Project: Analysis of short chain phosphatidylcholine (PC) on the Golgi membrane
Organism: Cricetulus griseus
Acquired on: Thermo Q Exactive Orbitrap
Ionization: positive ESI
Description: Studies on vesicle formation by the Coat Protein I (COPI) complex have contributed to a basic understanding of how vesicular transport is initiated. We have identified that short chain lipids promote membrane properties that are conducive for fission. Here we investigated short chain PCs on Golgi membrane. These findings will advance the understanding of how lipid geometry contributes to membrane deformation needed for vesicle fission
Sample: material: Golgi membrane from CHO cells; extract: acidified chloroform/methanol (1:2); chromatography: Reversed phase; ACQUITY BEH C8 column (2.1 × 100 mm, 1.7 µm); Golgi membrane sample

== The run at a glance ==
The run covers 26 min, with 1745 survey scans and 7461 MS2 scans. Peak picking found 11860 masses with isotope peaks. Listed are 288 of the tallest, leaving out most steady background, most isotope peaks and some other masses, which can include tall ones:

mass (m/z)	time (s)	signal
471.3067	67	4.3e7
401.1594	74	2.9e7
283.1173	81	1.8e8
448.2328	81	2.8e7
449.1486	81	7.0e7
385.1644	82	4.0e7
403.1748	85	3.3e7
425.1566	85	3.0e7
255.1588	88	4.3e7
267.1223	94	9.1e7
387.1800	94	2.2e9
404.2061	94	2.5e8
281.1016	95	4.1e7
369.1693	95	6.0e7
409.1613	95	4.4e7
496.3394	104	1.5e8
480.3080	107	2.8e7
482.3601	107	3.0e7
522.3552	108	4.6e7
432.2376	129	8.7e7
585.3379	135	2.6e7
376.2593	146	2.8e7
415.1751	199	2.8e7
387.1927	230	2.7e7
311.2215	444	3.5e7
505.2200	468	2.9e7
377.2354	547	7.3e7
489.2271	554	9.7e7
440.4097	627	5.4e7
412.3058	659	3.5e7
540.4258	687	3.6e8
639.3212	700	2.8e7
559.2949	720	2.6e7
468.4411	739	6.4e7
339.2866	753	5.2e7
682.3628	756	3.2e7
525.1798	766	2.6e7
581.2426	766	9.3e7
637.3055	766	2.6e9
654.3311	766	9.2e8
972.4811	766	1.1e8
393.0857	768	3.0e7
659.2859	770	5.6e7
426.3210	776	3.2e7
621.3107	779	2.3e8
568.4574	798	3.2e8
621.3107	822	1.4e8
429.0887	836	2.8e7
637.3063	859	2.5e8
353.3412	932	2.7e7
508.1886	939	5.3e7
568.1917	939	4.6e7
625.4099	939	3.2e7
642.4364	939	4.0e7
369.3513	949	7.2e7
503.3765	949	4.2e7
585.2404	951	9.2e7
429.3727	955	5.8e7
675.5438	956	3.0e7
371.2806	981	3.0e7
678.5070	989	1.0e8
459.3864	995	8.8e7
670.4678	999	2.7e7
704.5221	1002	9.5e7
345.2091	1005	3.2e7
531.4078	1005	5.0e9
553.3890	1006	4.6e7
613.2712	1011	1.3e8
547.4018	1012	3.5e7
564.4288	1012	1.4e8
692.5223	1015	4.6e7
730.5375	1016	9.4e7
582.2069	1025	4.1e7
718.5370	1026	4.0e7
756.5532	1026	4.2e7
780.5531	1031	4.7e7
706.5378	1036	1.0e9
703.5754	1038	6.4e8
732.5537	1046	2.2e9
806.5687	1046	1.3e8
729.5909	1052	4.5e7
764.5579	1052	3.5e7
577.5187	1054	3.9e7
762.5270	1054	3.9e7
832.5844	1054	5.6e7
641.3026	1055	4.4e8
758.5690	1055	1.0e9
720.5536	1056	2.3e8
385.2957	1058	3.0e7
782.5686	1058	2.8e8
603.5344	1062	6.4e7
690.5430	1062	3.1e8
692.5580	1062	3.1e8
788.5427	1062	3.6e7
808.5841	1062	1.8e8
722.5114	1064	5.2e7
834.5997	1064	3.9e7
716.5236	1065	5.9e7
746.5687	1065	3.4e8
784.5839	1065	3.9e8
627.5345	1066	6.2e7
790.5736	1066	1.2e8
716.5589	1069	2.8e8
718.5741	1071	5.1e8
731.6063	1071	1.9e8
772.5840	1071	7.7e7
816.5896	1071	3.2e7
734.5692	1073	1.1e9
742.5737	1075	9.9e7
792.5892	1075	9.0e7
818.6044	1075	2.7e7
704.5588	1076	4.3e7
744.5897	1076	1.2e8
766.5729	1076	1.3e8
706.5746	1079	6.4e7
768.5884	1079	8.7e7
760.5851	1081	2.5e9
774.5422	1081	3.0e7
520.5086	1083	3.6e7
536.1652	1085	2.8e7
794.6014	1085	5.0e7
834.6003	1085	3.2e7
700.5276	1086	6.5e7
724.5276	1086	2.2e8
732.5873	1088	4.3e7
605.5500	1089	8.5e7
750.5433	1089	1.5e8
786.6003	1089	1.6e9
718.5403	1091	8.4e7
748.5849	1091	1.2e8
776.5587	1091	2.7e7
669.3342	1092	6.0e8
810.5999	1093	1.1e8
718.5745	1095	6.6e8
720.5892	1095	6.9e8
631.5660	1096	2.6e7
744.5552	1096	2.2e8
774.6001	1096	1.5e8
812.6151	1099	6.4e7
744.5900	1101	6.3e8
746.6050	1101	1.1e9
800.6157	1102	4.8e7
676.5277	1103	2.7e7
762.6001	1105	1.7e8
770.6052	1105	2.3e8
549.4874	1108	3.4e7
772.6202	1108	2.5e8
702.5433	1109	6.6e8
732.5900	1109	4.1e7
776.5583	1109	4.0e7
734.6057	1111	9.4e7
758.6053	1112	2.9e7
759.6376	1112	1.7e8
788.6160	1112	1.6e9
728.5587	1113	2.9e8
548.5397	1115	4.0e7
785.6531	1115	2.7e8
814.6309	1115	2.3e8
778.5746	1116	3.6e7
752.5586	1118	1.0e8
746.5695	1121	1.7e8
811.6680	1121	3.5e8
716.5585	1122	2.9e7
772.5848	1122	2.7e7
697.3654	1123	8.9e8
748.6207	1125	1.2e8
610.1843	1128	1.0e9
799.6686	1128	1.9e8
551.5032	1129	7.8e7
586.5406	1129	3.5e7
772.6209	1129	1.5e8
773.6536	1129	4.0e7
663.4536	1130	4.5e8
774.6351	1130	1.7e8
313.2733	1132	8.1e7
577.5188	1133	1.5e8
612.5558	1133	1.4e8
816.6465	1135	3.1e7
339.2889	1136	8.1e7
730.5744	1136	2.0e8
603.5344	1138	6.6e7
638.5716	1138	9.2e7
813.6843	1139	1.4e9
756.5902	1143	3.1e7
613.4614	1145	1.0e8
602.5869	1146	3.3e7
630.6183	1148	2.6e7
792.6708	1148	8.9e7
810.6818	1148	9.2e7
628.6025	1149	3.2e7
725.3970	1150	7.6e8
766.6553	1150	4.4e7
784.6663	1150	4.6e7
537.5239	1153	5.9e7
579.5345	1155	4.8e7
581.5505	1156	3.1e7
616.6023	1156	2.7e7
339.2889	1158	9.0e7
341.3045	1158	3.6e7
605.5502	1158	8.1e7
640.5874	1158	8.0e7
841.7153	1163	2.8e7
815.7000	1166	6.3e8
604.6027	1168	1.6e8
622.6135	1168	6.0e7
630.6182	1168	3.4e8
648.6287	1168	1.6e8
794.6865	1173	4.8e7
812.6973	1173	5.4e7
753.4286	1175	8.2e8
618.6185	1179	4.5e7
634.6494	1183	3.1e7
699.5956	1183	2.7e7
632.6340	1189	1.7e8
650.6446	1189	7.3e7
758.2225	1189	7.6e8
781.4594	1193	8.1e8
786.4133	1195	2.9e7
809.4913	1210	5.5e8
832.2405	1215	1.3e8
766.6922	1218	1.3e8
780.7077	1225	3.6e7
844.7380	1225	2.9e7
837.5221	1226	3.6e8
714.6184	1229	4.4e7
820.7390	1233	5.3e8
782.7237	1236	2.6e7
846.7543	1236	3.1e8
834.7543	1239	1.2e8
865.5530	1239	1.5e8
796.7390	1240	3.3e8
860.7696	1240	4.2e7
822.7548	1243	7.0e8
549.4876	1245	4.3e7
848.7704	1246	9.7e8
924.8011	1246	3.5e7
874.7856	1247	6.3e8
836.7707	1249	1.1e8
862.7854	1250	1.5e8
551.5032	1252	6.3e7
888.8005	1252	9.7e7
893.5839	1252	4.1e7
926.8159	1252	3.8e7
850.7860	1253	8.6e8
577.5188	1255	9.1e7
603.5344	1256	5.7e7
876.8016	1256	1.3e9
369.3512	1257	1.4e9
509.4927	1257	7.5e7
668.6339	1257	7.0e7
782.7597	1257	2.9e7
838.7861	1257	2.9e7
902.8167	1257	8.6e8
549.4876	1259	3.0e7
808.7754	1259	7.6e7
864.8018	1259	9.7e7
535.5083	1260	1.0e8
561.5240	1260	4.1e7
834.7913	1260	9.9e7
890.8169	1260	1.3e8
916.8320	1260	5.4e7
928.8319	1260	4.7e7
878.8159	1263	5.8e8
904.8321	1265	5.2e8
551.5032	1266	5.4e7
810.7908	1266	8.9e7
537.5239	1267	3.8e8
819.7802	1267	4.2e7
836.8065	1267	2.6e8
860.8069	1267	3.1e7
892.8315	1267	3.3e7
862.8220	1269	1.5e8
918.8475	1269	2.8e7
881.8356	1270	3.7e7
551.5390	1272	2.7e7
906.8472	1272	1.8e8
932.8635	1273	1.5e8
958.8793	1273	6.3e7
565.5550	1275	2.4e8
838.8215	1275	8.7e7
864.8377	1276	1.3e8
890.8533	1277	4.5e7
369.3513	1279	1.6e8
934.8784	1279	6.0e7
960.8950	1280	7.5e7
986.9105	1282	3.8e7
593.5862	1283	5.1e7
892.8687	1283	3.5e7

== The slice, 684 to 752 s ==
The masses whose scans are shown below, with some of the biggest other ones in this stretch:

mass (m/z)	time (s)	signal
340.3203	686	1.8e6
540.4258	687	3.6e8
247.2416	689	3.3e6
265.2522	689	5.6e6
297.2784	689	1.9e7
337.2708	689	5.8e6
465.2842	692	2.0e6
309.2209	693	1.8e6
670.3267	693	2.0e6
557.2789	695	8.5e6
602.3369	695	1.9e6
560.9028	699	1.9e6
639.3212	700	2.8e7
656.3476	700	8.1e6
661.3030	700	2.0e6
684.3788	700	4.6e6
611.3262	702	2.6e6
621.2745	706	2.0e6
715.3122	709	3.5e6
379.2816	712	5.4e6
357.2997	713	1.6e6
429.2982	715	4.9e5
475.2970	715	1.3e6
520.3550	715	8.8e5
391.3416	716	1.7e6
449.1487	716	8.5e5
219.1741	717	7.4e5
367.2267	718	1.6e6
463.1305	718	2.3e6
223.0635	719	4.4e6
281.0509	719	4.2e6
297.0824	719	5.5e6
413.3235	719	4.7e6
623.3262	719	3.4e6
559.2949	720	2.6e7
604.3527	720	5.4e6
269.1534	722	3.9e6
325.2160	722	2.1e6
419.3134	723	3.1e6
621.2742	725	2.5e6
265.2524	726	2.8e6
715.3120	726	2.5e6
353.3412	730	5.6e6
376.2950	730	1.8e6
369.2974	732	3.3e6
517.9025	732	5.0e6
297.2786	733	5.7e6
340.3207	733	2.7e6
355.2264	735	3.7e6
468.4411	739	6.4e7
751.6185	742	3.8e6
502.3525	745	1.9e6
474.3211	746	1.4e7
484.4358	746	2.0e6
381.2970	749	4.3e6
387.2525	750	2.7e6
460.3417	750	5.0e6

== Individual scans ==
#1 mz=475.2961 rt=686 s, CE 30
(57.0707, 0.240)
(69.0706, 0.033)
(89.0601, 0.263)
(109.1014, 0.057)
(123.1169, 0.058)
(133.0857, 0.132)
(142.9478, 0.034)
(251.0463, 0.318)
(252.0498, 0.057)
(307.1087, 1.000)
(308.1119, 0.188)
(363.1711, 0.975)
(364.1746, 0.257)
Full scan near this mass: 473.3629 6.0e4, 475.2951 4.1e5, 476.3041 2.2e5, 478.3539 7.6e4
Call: Likely formula C28H43O4P ([M+H]+, ion C28H44O4P+).

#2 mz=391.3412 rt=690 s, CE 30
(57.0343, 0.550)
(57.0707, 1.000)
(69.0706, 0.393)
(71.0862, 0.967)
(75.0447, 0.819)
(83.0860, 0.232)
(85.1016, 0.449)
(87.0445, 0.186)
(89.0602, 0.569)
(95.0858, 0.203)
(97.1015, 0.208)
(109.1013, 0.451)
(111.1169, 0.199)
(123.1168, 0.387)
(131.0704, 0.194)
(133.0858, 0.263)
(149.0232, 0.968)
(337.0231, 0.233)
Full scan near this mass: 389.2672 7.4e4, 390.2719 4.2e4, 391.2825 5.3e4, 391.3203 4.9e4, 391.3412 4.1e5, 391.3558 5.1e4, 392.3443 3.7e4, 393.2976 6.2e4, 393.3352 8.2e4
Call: [M+H]+ of C22H46O5; a weak lead is 3-(3-hexadecoxy-2-hydroxypropoxy)propane-1,2-diol, CCCCCCCCCCCCCCCCOCC(O)COCC(O)CO or something close to it. Confidence 0.52.
Structure candidates for C22H46O5 [M+H]+, most likely first:
  3-(3-hexadecoxy-2-hydroxypropoxy)propane-1,2-diol, CCCCCCCCCCCCCCCCOCC(O)COCC(O)CO: 21%
  CC(C)CCCC(C)CCCC(C)CCCOCC(O)COCC(O)CO: 14%
  none of these: 65%
Peaks:
  131.0704 C6H11O3+
  111.1169 C8H15+
  109.1013 C8H13+
  97.1015 C7H13+
  95.0858 C7H11+
  87.0445 C4H7O2+
  85.1016 C6H13+
  83.0860 C6H11+
  75.0447 C3H7O2+
  71.0862 C5H11+
  69.0706 C5H9+
  57.0707 C4H9+
  57.0343 C3H5O+

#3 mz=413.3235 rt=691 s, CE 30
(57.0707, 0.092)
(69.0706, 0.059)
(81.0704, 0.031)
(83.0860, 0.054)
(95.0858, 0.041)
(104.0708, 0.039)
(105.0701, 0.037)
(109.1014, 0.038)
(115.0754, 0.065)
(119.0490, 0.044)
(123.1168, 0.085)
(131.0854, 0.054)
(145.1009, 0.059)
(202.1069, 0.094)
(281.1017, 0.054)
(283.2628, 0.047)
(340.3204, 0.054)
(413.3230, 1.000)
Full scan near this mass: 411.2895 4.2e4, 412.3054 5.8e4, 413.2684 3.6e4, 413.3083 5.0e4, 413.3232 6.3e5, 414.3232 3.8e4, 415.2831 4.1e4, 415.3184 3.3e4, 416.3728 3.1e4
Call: Appears at about the same time as scan 2, and together they fit one molecule, C22H46O5, as [M+H]+ there and [M+Na]+ here. The ion is then C22H46NaO5+.
Peaks:
  413.3230 precursor
  283.2628 C18H35O2+
  145.1009 C11H13+
  131.0854 C10H11+
  115.0754 C6H11O2+
  109.1014 C8H13+
  105.0701 C8H9+
  95.0858 C7H11+
  83.0860 C6H11+
  81.0704 C6H9+
  69.0706 C5H9+
  57.0707 C4H9+

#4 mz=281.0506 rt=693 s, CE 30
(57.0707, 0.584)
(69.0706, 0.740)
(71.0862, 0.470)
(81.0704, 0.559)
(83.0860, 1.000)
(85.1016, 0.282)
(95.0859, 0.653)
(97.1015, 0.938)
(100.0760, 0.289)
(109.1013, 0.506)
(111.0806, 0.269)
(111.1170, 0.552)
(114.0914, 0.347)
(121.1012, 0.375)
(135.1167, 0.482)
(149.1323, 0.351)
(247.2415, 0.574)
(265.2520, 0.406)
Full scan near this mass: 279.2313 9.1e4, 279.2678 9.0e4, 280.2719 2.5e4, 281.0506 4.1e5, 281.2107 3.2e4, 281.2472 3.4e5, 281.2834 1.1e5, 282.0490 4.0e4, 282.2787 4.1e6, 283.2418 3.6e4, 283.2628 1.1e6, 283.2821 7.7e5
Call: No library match. No formula scored well. By mass alone: 71.0862 C5H11+, 69.0706 C5H9+. The spectrum may be mixed.

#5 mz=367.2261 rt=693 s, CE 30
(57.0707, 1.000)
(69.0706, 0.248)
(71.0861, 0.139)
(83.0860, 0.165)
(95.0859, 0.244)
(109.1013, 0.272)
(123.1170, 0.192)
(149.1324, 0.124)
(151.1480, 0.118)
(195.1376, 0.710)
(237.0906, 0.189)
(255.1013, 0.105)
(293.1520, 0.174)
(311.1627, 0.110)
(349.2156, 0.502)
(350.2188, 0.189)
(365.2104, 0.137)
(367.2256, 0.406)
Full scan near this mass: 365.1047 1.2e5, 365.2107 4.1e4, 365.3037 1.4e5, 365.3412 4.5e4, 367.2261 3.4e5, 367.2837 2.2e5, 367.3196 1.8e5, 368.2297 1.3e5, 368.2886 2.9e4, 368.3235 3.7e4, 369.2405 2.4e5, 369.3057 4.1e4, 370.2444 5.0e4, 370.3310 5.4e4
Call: Likely formula C24H30O3 ([M+H]+, ion C24H31O3+). Confidence 0.82. The spectrum may be mixed.
Peaks:
  367.2256 precursor
  349.2156 C24H29O2+ (H2O lost)
  255.1013 C16H15O3+
  237.0906 C16H13O2+
  195.1376 C12H19O2+
  151.1480 C11H19+
  149.1324 C11H17+
  109.1013 C8H13+
  95.0859 C7H11+
  83.0860 C6H11+
  71.0861 C5H11+
  69.0706 C5H9+
  57.0707 C4H9+

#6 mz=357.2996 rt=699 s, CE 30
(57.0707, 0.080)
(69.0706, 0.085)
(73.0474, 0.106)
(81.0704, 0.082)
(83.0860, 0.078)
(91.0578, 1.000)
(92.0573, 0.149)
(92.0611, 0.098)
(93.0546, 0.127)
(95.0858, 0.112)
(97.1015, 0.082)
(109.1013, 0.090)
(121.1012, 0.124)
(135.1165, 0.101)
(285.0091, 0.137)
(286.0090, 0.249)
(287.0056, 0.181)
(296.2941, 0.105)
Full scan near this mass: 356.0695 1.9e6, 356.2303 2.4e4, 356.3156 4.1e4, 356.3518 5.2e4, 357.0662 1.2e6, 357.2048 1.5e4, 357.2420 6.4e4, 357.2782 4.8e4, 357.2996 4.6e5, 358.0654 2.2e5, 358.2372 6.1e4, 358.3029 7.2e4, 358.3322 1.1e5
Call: Best ion formula, uncertain: C21H41O4+. Much of the strong signal is not assigned to this ion. The spectrum may be mixed.

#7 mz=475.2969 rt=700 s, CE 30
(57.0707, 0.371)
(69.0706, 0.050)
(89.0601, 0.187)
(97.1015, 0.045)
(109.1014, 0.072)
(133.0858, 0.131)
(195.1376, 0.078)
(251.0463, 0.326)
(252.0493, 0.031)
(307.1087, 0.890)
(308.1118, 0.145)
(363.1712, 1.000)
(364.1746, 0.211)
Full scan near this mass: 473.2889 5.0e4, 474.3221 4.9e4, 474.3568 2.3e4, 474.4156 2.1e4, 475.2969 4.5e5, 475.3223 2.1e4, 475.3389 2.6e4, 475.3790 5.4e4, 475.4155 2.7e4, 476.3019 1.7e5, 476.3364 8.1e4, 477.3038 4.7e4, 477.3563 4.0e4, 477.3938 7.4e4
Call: Likely formula C28H43O4P ([M+H]+, ion C28H44O4P+).

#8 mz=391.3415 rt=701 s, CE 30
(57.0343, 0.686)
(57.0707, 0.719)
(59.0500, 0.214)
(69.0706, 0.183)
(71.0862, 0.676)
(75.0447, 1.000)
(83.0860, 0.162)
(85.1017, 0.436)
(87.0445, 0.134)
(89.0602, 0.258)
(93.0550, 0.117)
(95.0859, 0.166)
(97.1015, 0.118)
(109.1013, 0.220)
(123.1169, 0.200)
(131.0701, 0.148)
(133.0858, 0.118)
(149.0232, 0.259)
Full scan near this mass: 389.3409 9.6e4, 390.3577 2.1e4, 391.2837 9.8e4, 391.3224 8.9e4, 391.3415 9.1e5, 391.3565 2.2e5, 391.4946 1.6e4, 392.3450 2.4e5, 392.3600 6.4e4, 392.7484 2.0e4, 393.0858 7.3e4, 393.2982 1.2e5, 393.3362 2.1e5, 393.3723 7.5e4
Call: [M+H]+ of C22H46O5; a weak lead is 3-(3-hexadecoxy-2-hydroxypropoxy)propane-1,2-diol, CCCCCCCCCCCCCCCCOCC(O)COCC(O)CO or something close to it. Confidence 0.52. Class: Glycerolipids.
Structure candidates for C22H46O5 [M+H]+, most likely first:
  3-(3-hexadecoxy-2-hydroxypropoxy)propane-1,2-diol, CCCCCCCCCCCCCCCCOCC(O)COCC(O)CO: 22%
  CC(C)CCCC(C)CCCC(C)CCCOCC(O)COCC(O)CO: 14%
  none of these: 64%
Peaks:
  131.0701 C6H11O3+
  109.1013 C8H13+
  97.1015 C7H13+
  95.0859 C7H11+
  93.0550 C3H9O3+
  87.0445 C4H7O2+
  85.1017 C6H13+
  83.0860 C6H11+
  75.0447 C3H7O2+
  71.0862 C5H11+
  69.0706 C5H9+
  59.0500 C3H7O+
  57.0707 C4H9+
  57.0343 C3H5O+

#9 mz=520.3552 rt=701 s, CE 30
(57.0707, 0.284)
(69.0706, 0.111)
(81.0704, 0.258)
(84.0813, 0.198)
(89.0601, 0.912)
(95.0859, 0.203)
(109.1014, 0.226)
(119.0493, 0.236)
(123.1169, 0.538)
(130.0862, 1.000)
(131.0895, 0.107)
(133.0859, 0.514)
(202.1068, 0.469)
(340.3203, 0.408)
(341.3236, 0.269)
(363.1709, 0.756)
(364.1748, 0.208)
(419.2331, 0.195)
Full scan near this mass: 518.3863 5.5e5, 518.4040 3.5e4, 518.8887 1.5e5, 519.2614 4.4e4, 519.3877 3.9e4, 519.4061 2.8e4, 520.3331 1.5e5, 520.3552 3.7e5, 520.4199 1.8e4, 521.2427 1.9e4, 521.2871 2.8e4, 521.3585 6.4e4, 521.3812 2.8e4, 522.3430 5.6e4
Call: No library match. No formula scored well. By mass alone: 133.0859 C6H13O3+, 130.0862 C6H12NO2+, 109.1014 C8H13+, 95.0859 C7H11+, 89.0601 C4H9O2+, 84.0813 C5H10N+, 81.0704 C6H9+, 69.0706 C5H9+. Possible markers: 133.0859 (polyethylene glycol unit), 89.0601 (polyethylene glycol unit), 84.0813 (lysine or pipecolate immonium).

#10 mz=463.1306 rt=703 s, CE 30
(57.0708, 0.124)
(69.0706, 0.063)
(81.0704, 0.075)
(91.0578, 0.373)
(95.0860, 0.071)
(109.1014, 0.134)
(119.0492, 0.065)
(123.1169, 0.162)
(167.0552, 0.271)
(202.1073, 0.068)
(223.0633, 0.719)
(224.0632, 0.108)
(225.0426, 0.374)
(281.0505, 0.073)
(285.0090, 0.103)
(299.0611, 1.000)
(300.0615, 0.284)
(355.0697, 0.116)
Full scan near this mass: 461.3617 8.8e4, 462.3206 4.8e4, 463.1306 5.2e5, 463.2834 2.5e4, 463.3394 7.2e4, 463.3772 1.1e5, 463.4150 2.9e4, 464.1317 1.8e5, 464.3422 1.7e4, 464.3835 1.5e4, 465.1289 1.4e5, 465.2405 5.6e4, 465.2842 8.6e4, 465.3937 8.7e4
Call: Reads as siloxane background ion. Confidence 0.99.

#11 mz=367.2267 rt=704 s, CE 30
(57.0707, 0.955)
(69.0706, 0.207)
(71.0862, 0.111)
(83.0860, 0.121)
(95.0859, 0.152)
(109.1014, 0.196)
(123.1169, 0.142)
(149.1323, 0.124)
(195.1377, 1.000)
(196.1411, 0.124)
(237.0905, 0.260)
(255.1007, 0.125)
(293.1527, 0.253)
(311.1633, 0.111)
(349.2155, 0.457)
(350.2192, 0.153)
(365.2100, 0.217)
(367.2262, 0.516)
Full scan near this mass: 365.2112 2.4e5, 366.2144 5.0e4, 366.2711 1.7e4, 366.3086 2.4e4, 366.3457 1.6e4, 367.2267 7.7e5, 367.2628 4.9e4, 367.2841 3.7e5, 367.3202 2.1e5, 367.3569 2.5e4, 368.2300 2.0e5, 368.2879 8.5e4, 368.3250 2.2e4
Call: Likely formula C24H30O3 ([M+H]+, ion C24H31O3+). Confidence 0.80.
Peaks:
  367.2262 precursor
  237.0905 C16H13O2+
  195.1377 C12H19O2+
  149.1323 C11H17+
  109.1014 C8H13+
  95.0859 C7H11+
  83.0860 C6H11+
  71.0862 C5H11+
  69.0706 C5H9+
  57.0707 C4H9+

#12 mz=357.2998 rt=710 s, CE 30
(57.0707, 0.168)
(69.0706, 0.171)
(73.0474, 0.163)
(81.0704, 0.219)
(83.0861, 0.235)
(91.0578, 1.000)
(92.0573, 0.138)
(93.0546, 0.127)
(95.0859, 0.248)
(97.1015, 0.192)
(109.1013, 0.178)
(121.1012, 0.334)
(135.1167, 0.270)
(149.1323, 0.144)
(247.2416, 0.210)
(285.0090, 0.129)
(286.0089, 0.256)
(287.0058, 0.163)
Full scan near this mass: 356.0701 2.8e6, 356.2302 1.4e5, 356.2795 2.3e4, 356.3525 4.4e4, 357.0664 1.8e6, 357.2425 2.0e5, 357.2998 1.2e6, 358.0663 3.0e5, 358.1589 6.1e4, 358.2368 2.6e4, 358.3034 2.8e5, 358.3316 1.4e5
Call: Ion formula C21H41O4+; adduct and structure open. Confidence 1.00. Class: Glycerolipids. The spectrum may be mixed.
Peaks:
  247.2416 C18H31+
  149.1323 C11H17+
  135.1167 C10H15+
  121.1012 C9H13+
  109.1013 C8H13+
  97.1015 C7H13+
  95.0859 C7H11+
  93.0546 C3H9O3+
  83.0861 C6H11+
  81.0704 C6H9+
  69.0706 C5H9+
  57.0707 C4H9+

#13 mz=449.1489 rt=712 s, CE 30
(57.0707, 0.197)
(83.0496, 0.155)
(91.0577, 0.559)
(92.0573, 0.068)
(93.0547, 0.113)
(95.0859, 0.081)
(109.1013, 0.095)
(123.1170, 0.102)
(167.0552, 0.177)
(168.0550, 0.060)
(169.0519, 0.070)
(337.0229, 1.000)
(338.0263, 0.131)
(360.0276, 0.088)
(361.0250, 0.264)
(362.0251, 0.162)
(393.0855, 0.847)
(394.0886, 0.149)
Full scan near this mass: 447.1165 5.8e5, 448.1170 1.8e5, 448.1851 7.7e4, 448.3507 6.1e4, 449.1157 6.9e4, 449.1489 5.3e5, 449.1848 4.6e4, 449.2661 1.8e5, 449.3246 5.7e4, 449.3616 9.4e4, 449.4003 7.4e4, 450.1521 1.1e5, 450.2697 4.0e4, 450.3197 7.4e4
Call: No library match. No formula scored well. By mass alone: 109.1013 C8H13+, 95.0859 C7H11+, 93.0547 C3H9O3+, 83.0496 C5H7O+. The spectrum may be mixed.

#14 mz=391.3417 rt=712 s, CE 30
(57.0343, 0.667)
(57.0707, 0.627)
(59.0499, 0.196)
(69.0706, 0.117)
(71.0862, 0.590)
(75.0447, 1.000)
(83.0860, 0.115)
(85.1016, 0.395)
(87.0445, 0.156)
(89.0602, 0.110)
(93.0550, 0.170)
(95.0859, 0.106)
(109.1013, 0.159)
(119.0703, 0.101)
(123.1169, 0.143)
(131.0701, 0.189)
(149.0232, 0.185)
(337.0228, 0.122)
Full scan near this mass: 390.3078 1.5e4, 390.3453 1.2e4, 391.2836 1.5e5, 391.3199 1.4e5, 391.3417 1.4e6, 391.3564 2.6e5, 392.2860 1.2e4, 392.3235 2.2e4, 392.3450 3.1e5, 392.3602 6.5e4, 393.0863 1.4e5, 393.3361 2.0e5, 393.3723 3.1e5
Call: [M+H]+ of C22H46O5; a weak lead is 3-(3-hexadecoxy-2-hydroxypropoxy)propane-1,2-diol, CCCCCCCCCCCCCCCCOCC(O)COCC(O)CO or something close to it. Confidence 0.52. Class: Glycerolipids.
Structure candidates for C22H46O5 [M+H]+, most likely first:
  3-(3-hexadecoxy-2-hydroxypropoxy)propane-1,2-diol, CCCCCCCCCCCCCCCCOCC(O)COCC(O)CO: 22%
  CC(C)CCCC(C)CCCC(C)CCCOCC(O)COCC(O)CO: 14%
  none of these: 64%
Peaks:
  131.0701 C6H11O3+
  119.0703 C5H11O3+
  109.1013 C8H13+
  95.0859 C7H11+
  93.0550 C3H9O3+
  87.0445 C4H7O2+
  85.1016 C6H13+
  83.0860 C6H11+
  75.0447 C3H7O2+
  71.0862 C5H11+
  69.0706 C5H9+
  59.0499 C3H7O+
  57.0707 C4H9+
  57.0343 C3H5O+

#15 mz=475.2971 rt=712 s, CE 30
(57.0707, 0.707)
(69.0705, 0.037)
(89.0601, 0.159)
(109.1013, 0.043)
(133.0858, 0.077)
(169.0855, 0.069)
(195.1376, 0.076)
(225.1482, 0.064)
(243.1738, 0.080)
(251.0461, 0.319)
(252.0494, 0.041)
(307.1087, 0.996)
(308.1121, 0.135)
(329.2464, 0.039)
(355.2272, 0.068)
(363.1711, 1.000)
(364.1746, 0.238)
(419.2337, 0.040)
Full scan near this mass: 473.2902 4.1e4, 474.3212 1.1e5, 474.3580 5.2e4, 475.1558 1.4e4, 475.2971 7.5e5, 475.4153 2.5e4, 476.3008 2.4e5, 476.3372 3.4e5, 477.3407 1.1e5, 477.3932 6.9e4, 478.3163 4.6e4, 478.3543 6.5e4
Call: Likely formula C28H43O4P ([M+H]+, ion C28H44O4P+).

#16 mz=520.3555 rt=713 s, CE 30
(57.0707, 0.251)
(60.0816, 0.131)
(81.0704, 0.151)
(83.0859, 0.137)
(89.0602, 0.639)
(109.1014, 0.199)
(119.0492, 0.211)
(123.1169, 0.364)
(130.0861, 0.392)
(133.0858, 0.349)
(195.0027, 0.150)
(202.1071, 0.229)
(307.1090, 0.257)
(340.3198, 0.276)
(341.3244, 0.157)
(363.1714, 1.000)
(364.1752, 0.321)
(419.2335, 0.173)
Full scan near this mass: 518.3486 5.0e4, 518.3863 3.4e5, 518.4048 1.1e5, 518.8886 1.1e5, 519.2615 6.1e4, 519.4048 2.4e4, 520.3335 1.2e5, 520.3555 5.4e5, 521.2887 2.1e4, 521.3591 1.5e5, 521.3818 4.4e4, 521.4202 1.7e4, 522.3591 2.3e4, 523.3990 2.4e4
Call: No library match. No formula scored well. By mass alone: 130.0861 C6H12NO2+, 109.1014 C8H13+, 89.0602 C4H9O2+, 83.0859 C6H11+, 81.0704 C6H9+. Possible markers: 89.0602 (polyethylene glycol unit).

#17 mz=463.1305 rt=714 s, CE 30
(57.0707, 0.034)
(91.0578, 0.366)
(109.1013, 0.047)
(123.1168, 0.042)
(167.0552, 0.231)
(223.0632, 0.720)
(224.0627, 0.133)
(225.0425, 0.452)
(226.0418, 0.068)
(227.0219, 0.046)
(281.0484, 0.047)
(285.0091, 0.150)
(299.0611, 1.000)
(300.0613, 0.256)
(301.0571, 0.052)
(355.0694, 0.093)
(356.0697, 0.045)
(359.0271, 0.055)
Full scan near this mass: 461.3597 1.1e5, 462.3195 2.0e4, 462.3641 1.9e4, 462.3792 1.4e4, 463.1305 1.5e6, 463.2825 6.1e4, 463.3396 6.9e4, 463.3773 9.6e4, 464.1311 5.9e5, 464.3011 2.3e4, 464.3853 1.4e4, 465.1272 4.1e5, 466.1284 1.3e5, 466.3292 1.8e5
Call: Reads as siloxane background ion. Confidence 0.99.

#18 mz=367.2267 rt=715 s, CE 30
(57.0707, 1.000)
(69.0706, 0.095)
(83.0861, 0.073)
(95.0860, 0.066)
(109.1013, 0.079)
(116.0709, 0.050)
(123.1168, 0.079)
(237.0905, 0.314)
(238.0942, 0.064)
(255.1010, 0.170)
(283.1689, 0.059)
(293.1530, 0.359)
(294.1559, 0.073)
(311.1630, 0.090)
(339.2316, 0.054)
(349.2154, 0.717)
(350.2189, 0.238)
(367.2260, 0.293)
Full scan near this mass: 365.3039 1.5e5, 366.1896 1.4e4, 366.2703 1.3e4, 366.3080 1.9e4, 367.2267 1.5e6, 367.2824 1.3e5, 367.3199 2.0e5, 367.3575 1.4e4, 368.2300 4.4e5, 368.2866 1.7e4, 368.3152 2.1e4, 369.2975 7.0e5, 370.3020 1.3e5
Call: Ion formula C24H31O3+; adduct and structure open.

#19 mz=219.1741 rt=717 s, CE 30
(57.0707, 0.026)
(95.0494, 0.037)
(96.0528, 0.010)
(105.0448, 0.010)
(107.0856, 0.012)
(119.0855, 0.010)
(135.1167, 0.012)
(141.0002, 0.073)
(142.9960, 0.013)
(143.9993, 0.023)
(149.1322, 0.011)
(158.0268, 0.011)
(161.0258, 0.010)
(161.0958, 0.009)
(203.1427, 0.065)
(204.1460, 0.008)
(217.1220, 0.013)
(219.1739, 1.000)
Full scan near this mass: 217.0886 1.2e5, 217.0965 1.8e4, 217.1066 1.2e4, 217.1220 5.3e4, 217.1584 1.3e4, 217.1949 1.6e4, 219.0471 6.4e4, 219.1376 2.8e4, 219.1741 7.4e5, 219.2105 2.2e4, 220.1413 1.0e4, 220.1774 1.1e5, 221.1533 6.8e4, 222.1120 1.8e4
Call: Best ion formula, uncertain: C15H23O+. Confidence 0.69.
Peaks:
  219.1739 precursor
  203.1427 C14H19O+ (CH4 lost)
  161.0958 C11H13O+ (C4H10 lost)
  149.1322 C11H17+ (C4H6O lost)
  135.1167 C10H15+ (C5H8O lost)
  119.0855 C9H11+
  107.0856 C8H11+
  95.0494 C6H7O+
  57.0707 C4H9+

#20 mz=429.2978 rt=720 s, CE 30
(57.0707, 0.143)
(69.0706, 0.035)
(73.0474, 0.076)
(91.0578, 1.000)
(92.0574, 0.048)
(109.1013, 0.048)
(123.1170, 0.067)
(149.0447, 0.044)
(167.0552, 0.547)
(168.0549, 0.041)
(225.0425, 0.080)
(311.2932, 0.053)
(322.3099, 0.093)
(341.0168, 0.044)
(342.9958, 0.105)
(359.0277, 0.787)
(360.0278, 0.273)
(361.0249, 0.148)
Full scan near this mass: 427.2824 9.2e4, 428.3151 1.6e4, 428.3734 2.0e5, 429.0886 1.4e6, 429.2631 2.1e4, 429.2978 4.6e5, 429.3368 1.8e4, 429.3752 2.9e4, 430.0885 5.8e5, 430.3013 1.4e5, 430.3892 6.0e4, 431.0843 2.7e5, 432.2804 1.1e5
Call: This mass peaks at the same time as that of scan 2, and the two masses fit one molecule, C22H46O5, as [M+H]+ there and [M+K]+ here. That would make the ion C22H46KO5+.

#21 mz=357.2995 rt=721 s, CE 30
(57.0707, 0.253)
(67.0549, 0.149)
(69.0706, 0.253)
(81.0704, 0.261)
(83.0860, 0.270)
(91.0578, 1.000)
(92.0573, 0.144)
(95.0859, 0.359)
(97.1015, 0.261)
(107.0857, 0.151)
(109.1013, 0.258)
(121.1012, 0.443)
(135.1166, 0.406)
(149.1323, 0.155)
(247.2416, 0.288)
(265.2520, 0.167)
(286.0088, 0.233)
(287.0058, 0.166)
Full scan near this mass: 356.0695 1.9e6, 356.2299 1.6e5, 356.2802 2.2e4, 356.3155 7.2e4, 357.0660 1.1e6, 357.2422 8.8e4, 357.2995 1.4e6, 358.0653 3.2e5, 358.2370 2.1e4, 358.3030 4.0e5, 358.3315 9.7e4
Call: Ion formula C21H41O4+; adduct and structure open. Confidence 1.00. Class: Glycerolipids. The spectrum may be mixed.
Peaks:
  247.2416 C18H31+
  149.1323 C11H17+
  135.1166 C10H15+
  121.1012 C9H13+
  109.1013 C8H13+
  107.0857 C8H11+
  97.1015 C7H13+
  95.0859 C7H11+
  83.0860 C6H11+
  81.0704 C6H9+
  69.0706 C5H9+
  67.0549 C5H7+
  57.0707 C4H9+

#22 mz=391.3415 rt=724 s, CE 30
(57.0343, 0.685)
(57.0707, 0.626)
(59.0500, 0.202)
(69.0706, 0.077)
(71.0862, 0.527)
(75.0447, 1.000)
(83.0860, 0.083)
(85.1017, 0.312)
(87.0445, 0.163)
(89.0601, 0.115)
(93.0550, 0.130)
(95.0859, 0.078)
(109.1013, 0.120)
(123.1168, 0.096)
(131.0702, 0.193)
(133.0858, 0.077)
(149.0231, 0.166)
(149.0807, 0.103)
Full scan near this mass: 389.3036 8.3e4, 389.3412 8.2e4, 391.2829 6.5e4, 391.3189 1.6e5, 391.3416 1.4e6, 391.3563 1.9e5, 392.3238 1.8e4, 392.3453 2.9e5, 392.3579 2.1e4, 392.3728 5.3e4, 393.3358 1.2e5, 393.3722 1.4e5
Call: [M+H]+ of C22H46O5; a weak lead is 3-(3-hexadecoxy-2-hydroxypropoxy)propane-1,2-diol, CCCCCCCCCCCCCCCCOCC(O)COCC(O)CO or something close to it. Confidence 0.52. Class: Glycerolipids.
Structure candidates for C22H46O5 [M+H]+, most likely first:
  3-(3-hexadecoxy-2-hydroxypropoxy)propane-1,2-diol, CCCCCCCCCCCCCCCCOCC(O)COCC(O)CO: 22%
  CC(C)CCCC(C)CCCC(C)CCCOCC(O)COCC(O)CO: 14%
  none of these: 64%
Peaks:
  149.0807 C6H13O4+
  131.0702 C6H11O3+
  109.1013 C8H13+
  95.0859 C7H11+
  93.0550 C3H9O3+
  87.0445 C4H7O2+
  85.1017 C6H13+
  83.0860 C6H11+
  75.0447 C3H7O2+
  71.0862 C5H11+
  69.0706 C5H9+
  59.0500 C3H7O+
  57.0707 C4H9+
  57.0343 C3H5O+

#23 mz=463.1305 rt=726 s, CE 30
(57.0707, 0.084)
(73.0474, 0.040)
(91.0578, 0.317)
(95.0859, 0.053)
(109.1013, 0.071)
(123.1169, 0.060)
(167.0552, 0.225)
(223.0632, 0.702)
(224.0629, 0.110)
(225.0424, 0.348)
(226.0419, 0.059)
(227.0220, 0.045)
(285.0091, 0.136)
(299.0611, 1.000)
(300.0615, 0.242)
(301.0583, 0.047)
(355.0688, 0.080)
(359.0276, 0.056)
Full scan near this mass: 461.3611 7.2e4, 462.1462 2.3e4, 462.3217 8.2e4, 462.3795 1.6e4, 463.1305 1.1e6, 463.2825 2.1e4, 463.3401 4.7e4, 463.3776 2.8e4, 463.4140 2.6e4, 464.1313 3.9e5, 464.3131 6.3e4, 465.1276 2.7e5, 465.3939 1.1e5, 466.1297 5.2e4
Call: Reads as siloxane background ion. Confidence 0.99.

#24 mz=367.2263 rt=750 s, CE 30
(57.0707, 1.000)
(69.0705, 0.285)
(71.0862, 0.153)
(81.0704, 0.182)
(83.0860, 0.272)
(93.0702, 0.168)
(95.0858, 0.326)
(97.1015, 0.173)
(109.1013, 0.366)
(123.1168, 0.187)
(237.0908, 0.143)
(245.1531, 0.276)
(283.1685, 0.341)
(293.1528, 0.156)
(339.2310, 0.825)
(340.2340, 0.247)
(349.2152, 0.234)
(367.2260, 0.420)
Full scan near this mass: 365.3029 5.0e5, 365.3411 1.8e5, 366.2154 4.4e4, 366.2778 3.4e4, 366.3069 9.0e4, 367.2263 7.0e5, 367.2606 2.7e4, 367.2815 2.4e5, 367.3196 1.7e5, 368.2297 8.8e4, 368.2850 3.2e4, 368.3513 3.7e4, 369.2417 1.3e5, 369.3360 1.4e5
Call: Likely formula C24H30O3 ([M+H]+, ion C24H31O3+). Confidence 0.83.
Peaks:
  367.2260 precursor
  245.1531 C16H21O2+
  237.0908 C16H13O2+
  109.1013 C8H13+
  97.1015 C7H13+
  95.0858 C7H11+
  93.0702 C7H9+
  83.0860 C6H11+
  81.0704 C6H9+
  71.0862 C5H11+
  69.0705 C5H9+
  57.0707 C4H9+

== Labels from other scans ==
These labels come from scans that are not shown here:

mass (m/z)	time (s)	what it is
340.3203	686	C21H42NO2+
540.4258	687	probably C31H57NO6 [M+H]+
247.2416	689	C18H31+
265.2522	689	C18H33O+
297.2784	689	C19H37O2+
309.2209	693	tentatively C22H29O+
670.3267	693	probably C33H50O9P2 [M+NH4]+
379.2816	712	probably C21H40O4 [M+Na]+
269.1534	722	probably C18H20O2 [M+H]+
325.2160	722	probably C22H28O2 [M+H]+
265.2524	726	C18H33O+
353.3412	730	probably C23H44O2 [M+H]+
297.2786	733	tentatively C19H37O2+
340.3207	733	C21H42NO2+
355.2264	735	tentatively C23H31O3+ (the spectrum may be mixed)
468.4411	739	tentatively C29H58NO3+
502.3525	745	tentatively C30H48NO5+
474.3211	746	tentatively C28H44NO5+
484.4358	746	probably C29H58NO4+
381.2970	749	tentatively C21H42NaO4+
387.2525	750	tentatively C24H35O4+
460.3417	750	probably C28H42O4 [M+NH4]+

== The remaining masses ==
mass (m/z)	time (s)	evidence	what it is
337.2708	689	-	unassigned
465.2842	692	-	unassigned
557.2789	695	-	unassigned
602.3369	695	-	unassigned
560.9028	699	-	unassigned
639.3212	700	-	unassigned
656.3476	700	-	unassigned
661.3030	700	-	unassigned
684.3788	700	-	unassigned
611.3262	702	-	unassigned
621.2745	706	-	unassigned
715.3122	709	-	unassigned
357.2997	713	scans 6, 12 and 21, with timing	probably [M+H]+ of the molecule that gives 379.2816 (C21H40O4)
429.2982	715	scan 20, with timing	probably [M+K]+ of the molecule that gives 391.3416 (C22H46O5), usually a lab contaminant
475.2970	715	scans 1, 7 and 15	probably C28H43O4P [M+H]+
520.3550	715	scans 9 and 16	unassigned
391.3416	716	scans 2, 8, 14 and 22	tentatively 3-(3-hexadecoxy-2-hydroxypropoxy)propane-1,2-diol or an isomer, C22H46O5 [M+H]+, usually a lab contaminant
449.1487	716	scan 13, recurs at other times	unassigned (perhaps background, or a peak's tail)
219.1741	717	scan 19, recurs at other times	tentatively C15H23O+ (perhaps background, or a peak's tail)
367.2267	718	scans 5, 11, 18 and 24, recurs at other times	probably C24H30O3 [M+H]+ (the spectrum may be mixed) (perhaps background, or a peak's tail)
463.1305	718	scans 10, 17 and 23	probably a siloxane background ion
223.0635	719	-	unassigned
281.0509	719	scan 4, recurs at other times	unassigned (perhaps background, or a peak's tail)
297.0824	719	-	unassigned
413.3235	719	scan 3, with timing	probably [M+Na]+ of the molecule that gives 391.3416 (C22H46O5), usually a lab contaminant
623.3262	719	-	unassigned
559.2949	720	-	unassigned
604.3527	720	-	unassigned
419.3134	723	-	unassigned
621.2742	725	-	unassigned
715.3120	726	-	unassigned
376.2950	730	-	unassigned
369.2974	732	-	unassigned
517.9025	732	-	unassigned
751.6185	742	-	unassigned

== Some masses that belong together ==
- At 712 s, 2 masses probably come from one molecule, C21H40O4: 379.2816 [M+Na]+ and 357.2997 [M+H]+.
- At 716 s, 3 masses probably come from one molecule, tentatively 3-(3-hexadecoxy-2-hydroxypropoxy)propane-1,2-diol or an isomer (C22H46O5), usually a lab contaminant: 391.3416 [M+H]+, 413.3235 [M+Na]+ and 429.2982 [M+K]+.